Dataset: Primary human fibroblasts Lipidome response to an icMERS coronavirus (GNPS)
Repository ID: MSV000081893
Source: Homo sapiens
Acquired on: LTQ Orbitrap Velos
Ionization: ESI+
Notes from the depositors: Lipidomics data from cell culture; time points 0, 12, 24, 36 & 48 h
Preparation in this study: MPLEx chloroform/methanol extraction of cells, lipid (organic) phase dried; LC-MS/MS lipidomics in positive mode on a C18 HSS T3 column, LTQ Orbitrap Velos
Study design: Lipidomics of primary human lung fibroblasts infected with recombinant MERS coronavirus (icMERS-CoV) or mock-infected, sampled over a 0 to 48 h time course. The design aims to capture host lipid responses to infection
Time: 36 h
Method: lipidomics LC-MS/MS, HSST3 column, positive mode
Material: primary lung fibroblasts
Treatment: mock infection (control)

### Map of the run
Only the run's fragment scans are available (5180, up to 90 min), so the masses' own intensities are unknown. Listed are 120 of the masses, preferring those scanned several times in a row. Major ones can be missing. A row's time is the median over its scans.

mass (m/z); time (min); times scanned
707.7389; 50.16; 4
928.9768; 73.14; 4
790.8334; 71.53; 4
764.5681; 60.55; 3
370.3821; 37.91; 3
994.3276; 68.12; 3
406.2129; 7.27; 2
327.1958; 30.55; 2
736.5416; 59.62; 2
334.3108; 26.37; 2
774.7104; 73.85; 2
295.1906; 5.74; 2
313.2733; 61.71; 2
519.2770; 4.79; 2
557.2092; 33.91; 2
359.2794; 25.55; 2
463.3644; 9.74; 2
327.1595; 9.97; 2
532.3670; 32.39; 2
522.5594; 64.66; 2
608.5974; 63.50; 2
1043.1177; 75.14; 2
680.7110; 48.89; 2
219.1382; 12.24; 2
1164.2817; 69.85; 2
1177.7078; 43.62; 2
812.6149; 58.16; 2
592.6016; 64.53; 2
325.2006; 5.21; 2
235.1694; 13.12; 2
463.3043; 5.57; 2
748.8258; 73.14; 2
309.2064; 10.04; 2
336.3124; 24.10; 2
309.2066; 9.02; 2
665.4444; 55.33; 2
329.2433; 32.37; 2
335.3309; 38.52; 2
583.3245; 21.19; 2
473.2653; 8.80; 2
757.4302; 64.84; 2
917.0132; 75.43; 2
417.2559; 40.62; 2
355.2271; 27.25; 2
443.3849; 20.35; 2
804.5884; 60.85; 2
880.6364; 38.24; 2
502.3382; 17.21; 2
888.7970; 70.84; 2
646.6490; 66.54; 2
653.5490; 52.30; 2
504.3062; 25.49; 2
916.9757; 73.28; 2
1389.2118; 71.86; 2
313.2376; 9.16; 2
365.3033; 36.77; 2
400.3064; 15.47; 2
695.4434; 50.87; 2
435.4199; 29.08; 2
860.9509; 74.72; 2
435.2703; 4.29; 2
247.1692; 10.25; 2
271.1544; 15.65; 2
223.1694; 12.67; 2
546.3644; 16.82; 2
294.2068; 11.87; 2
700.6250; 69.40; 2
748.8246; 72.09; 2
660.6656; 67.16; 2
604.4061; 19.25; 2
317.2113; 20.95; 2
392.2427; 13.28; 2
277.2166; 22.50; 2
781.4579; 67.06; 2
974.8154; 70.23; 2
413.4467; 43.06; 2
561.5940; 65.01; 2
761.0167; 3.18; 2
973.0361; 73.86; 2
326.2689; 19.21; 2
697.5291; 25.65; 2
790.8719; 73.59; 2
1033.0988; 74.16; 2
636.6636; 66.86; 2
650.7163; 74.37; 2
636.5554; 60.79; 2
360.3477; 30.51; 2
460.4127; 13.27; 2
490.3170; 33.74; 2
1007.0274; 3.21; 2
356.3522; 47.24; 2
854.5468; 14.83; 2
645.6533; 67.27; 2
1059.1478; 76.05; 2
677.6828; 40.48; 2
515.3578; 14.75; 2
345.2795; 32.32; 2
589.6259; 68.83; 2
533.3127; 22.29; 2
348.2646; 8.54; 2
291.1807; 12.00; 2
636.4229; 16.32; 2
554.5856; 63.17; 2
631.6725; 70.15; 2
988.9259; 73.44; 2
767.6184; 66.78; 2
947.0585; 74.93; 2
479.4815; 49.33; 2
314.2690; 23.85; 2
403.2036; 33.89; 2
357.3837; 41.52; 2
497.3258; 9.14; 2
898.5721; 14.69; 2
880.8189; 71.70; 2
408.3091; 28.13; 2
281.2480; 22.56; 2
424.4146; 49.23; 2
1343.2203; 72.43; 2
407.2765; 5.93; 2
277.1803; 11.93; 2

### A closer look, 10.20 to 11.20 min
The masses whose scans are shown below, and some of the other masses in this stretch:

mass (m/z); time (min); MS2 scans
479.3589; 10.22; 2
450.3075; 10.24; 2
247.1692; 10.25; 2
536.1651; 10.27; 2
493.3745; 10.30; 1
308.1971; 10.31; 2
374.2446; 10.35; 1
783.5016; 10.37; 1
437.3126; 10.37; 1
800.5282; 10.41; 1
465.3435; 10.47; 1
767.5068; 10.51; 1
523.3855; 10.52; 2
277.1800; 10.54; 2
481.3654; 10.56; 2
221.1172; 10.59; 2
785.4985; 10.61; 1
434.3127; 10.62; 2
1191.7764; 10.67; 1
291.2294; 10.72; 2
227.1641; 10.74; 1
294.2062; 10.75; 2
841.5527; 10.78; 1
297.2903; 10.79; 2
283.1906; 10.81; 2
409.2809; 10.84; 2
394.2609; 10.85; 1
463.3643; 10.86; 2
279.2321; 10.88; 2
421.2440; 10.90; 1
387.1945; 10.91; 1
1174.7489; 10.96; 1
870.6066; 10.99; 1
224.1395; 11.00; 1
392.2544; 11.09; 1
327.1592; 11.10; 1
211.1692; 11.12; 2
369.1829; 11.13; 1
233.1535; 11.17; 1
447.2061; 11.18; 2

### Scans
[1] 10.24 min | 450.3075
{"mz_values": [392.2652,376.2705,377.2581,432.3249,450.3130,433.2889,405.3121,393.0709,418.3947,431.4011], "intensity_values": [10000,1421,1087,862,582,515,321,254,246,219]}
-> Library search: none. Candidate ion formulas, none certain: C22H44NO8+, score 0.12.

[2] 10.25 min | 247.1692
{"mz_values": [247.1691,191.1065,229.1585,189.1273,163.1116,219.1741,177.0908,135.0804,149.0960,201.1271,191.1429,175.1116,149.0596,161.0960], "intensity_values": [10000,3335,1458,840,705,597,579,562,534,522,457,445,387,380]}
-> Ion C16H23O2+, likely [M+H]+ of C16H22O2; structure open. Confidence 0.84.
Peak formulas, by exact mass:
  247.1691: precursor
  229.1585: C16H21O+ loss of H2O
  219.1741: C15H23O+ loss of CO
  201.1271: C14H17O+ loss of C2H6O
  191.1429: C13H19O+ loss of C3H4O
  191.1065: C12H15O2+ loss of C4H8
  189.1273: C13H17O+ loss of C3H6O
  177.0908: C11H13O2+ loss of C5H10
  175.1116: C12H15O+ loss of C4H8O
  163.1116: C11H15O+ loss of C5H8O
  161.0960: C11H13O+ loss of C5H10O
  149.0960: C10H13O+ loss of C6H10O
  149.0596: C9H9O2+ loss of C7H14
  135.0804: C9H11O+

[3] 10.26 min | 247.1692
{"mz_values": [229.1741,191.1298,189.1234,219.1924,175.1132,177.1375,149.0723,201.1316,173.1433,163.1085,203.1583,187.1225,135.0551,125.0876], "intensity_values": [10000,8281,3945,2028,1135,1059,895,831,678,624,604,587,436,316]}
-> Ion formula C16H23O2+; adduct and structure open. A better scan would help confirm this. Much of the strong signal is not assigned to this ion.

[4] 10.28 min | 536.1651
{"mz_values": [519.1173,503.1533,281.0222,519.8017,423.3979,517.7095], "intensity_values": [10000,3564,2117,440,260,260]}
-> Likely siloxane background ion. A better scan would help confirm this. Confidence 0.93.

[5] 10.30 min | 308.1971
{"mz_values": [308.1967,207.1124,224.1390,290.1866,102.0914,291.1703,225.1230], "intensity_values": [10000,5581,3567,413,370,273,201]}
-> Ion C16H26N3O3+, likely [M+H]+ of C16H25N3O3; structure open. Confidence 0.98.
Peak formulas, by exact mass:
  308.1967: precursor
  291.1703: C16H23N2O3+ loss of NH3
  290.1866: C16H24N3O2+ loss of H2O
  224.1390: C11H18N3O2+ loss of C5H8O
  207.1124: C11H15N2O2+
  102.0914: C5H12NO+

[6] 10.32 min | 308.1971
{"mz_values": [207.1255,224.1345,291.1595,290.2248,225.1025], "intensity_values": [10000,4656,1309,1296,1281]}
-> Tentative composition C16H26N3O3+. Confidence 0.52.
Peak formulas, by exact mass:
  207.1255: C12H17NO2+•
Structure candidates for C16H25N3O3 [M+H]+, most likely first:
  Cc1noc(C2CN(C(=O)CC(C)C)CC23CCOCC3)n1 (14%)
  not listed (86%)

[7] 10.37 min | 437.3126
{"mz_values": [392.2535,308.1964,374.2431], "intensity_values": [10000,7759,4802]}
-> Tentative composition C23H41N4O4+. Confidence 0.54.
Peak formulas, by exact mass:
  392.2535: C21H34N3O4+ loss of C2H7N
  374.2431: C21H32N3O3+
  308.1964: C16H26N3O3+

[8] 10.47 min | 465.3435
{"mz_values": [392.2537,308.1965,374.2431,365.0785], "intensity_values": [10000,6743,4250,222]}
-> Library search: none. Candidate ion formulas, none certain: C25H45N4O4+, score 0.16.

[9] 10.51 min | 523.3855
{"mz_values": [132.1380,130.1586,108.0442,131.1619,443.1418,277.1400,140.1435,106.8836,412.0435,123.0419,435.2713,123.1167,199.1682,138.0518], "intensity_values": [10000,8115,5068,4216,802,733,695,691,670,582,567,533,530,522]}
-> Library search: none. Formula: undetermined. Fragments with one fitting formula: 140.1435 C9H18N+, 132.1380 C7H18NO+, 130.1586 C8H20N+, 123.1167 C9H15+.

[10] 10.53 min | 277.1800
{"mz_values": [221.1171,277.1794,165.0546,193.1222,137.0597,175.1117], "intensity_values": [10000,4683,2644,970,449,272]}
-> Ion formula C17H25O3+; adduct and structure open. Confidence 1.00.
Peak formulas, by exact mass:
  277.1794: precursor
  221.1171: C13H17O3+ loss of C4H8
  193.1222: C12H17O2+ loss of C5H8O
  165.0546: C9H9O3+
  137.0597: C8H9O2+

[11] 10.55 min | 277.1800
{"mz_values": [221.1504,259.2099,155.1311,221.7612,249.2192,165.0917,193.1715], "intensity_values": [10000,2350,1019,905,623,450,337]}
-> Ion formula C17H25O3+; adduct and structure open. A better scan would help confirm this. Much of the strong signal is not assigned to this ion.

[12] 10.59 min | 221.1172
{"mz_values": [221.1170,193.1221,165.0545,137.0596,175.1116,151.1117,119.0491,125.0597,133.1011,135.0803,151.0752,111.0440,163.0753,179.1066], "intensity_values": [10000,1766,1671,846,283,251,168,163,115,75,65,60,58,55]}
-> Ion formula C13H17O3+; adduct and structure open. Confidence 1.00.
Peak formulas, by exact mass:
  221.1170: precursor
  193.1221: C12H17O2+ loss of CO
  175.1116: C12H15O+ loss of CH2O2
  165.0545: C9H9O3+ loss of C4H8
  151.1117: C10H15O+ loss of C3H2O2
  137.0596: C8H9O2+ loss of C5H8O
  135.0803: C9H11O+ loss of C4H6O2
  133.1011: C10H13+ loss of C3H4O3
  125.0597: C7H9O2+ loss of C6H8O
  119.0491: C8H7O+

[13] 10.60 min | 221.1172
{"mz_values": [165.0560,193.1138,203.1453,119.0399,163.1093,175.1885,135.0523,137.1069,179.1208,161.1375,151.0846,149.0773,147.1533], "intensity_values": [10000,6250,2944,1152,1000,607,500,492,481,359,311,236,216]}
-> Tentative composition C13H17O3+. Much of the strong signal is not assigned to this ion.

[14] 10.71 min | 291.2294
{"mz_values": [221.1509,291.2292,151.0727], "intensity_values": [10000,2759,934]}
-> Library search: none. Candidate ion formulas, none certain: C17H32NaO2+, score 0.08.

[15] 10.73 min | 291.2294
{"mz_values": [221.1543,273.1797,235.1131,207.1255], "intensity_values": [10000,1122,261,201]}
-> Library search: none. Candidate ion formulas, none certain: C19H31O2+, score 0.30.

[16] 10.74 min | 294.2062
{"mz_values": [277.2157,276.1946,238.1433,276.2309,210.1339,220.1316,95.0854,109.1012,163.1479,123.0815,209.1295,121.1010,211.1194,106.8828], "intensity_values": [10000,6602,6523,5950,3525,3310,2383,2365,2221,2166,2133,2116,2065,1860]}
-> Ion C17H28NO3+, likely [M+H]+ of C17H27NO3; structure open.

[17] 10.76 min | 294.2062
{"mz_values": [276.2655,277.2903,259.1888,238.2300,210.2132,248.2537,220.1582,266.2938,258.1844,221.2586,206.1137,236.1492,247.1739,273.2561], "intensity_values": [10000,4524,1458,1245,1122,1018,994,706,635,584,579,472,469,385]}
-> Tentative composition C17H28NO3+. Much of the strong signal is not assigned to this ion.

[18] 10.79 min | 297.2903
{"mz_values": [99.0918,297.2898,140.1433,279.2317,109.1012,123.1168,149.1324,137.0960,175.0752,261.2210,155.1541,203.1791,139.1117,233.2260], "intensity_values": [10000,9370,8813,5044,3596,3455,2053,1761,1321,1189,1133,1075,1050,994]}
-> Ion C18H37N2O+, likely [M+H]+ of C18H36N2O; structure open. Confidence 0.81.
Peak formulas, by exact mass:
  297.2898: precursor
  233.2260: C17H29+
  155.1541: C9H19N2+
  149.1324: C11H17+
  140.1433: C9H18N+
  139.1117: C9H15O+
  137.0960: C9H13O+
  123.1168: C9H15+
  109.1012: C8H13+
  99.0918: C5H11N2+
Structure candidates for C18H36N2O [M+H]+, most likely first:
  N-(2,2,6,6-tetramethylpiperidin-4-yl)nonanamide, CCCCCCCCC(=O)NC1CC(C)(C)NC(C)(C)C1 (16%)
  CC1(C)CC(OC2CC(C)(C)NC(C)(C)C2)CC(C)(C)N1 (14%)
  CC1(C)CCCC(C)(C)N1N1C(C)(C)CC(O)CC1(C)C (10%)
  not listed (60%)

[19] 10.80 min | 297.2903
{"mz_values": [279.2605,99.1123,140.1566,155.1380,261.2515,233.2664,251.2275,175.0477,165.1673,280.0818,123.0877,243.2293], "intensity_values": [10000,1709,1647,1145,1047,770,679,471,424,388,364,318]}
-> Ion formula C18H37N2O+; adduct and structure open. A better scan would help confirm this. Much of the strong signal is not assigned to this ion.

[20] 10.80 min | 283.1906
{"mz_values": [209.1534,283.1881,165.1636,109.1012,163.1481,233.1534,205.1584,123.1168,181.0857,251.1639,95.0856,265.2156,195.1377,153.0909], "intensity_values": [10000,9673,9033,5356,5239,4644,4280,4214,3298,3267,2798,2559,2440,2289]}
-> Ion C16H27O4+, likely [M+H]+ of C16H26O4; structure open. Confidence 0.87.
Peak formulas, by exact mass:
  283.1881: precursor
  251.1639: C15H23O3+ loss of CH4O
  233.1534: C15H21O2+
  209.1534: C13H21O2+ loss of C3H6O2
  205.1584: C14H21O+ loss of C2H6O3
  195.1377: C12H19O2+ loss of C4H8O2
  181.0857: C10H13O3+
  165.1636: C12H21+
  163.1481: C12H19+
  153.0909: C9H13O2+
  123.1168: C9H15+
  109.1012: C8H13+
  95.0856: C7H11+

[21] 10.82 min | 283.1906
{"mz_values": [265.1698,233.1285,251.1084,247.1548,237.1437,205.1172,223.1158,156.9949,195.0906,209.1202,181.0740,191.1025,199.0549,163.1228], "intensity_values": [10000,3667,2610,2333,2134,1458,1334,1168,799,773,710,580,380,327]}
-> Tentative composition C16H27O4+. A better scan would help confirm this. Much of the strong signal is not assigned to this ion.

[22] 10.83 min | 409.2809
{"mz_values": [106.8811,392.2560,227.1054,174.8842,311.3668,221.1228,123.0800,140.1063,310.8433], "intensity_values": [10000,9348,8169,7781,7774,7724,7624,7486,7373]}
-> Tentative composition C21H37N4O4+. This ion alone may not settle the call.

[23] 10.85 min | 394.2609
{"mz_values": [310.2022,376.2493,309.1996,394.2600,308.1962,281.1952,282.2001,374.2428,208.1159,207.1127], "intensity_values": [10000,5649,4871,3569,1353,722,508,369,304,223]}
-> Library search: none. Candidate ion formulas, none certain: C21H37N3O2P+, score 0.10. Precursor loses H2O to 376.2493.

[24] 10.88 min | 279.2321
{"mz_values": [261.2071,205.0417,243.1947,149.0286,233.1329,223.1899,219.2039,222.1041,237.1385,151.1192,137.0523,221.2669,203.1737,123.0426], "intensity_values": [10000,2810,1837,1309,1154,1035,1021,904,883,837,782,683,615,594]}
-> Ion formula C18H31O2+; adduct and structure open. A better scan would help confirm this. Much of the strong signal is not assigned to this ion.

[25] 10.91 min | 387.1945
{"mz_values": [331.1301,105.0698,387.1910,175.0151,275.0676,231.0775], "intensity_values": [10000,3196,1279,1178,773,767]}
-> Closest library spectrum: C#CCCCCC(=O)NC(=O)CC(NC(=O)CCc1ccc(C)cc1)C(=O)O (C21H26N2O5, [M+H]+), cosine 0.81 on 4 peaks; too weak to name it. Formula: undetermined. Precursor loses C4H8 to 331.1301. Fragments with one fitting formula: 105.0698 C8H9+.

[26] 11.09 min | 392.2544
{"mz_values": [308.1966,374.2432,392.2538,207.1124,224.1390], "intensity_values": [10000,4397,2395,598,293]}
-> Ion C21H34N3O4+, likely [M+H]+ of C21H33N3O4; structure open. Confidence 0.99. Class: Benzene and substituted derivatives.
Peak formulas, by exact mass:
  392.2538: precursor
  374.2432: C21H32N3O3+ loss of H2O
  308.1966: C16H26N3O3+ loss of C5H8O
  207.1124: C11H15N2O2+
Structure candidates for C21H33N3O4 [M+H]+, most likely first:
  CC(C)(C)C(=O)Nc1cc(NC(=O)C(C)(C)C)c(O)c(NC(=O)C(C)(C)C)c1 (in silico) (4%)
  CC(C)CC(=O)Nc1cc(NC(=O)CC(C)C)c(O)c(NC(=O)CC(C)C)c1 (in silico) (4%)
  CCCCC(=O)Nc1cc(NC(=O)CCCC)c(O)c(NC(=O)CCCC)c1 (in silico) (3%)
  not listed (89%)

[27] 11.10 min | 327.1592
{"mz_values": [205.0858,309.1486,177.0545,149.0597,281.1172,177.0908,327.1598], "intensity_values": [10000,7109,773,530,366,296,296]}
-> Ion C20H23O4+, likely [M+H]+ of C20H22O4; structure open. Confidence 1.00. Class: Organooxygen compounds.
Peak formulas, by exact mass:
  327.1598: precursor
  309.1486: C20H21O3+ loss of H2O
  205.0858: C12H13O3+
  177.0545: C10H9O3+
  149.0597: C9H9O2+
Structure candidates for C20H22O4 [M+H]+, most likely first:
  CCOc1ccc(C(=O)CCC(=O)c2ccc(OCC)cc2)cc1 (in silico) (21%)
  not listed (79%)

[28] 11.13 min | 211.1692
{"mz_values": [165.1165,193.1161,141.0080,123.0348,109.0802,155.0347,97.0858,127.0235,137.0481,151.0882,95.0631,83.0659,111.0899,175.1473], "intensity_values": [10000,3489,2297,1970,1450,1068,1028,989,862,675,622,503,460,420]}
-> Ion formula C13H23O2+; adduct and structure open. A better scan would help confirm this. Much of the strong signal is not assigned to this ion.

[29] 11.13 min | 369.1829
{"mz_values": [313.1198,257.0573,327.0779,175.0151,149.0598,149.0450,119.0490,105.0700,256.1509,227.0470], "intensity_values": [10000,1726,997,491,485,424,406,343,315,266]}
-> Tentative composition C21H25N2O4+. Confidence 0.73.
Peak formulas, by exact mass:
  313.1198: C17H17N2O4+ loss of C4H8
  257.0573: C13H9N2O4+
  149.0598: C9H9O2+
  119.0490: C8H7O+

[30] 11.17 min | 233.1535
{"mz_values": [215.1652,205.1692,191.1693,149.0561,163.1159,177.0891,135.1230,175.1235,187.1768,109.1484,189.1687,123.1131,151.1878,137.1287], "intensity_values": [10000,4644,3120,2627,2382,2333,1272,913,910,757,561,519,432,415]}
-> Ion formula C15H21O2+; adduct and structure open. A better scan would help confirm this. Much of the strong signal is not assigned to this ion.

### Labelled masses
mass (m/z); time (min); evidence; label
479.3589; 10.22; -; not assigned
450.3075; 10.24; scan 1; not assigned
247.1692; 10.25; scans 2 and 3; probably C16H22O2 [M+H]+
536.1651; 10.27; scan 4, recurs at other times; probably a siloxane background ion (perhaps background, or a peak's tail)
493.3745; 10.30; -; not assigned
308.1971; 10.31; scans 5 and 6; probably C16H25N3O3 [M+H]+
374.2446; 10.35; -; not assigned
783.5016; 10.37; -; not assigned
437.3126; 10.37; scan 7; tentatively C23H41N4O4+
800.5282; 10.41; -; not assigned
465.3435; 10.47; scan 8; not assigned
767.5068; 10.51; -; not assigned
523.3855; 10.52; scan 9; not assigned
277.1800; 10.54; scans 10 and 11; C17H25O3+
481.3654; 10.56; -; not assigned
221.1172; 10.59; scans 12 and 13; C13H17O3+
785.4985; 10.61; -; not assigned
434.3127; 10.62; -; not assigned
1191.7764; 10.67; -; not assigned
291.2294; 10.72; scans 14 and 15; not assigned
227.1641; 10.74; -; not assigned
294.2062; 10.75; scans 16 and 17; probably C17H27NO3 [M+H]+
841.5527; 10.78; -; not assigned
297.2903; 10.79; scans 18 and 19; probably C18H36N2O [M+H]+
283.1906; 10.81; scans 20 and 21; probably C16H26O4 [M+H]+
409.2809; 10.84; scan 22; tentatively C21H37N4O4+
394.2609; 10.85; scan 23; not assigned
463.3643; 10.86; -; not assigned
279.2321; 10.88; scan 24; probably C18H31O2+ (the spectrum may be mixed)
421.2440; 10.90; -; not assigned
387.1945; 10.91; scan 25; not assigned
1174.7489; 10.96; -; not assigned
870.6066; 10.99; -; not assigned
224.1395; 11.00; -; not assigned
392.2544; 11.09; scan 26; probably C21H33N3O4 [M+H]+
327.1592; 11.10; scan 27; probably C20H22O4 [M+H]+
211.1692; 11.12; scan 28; probably C13H23O2+ (the spectrum may be mixed)
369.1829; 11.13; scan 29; tentatively C21H25N2O4+
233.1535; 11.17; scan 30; probably C15H21O2+ (the spectrum may be mixed)
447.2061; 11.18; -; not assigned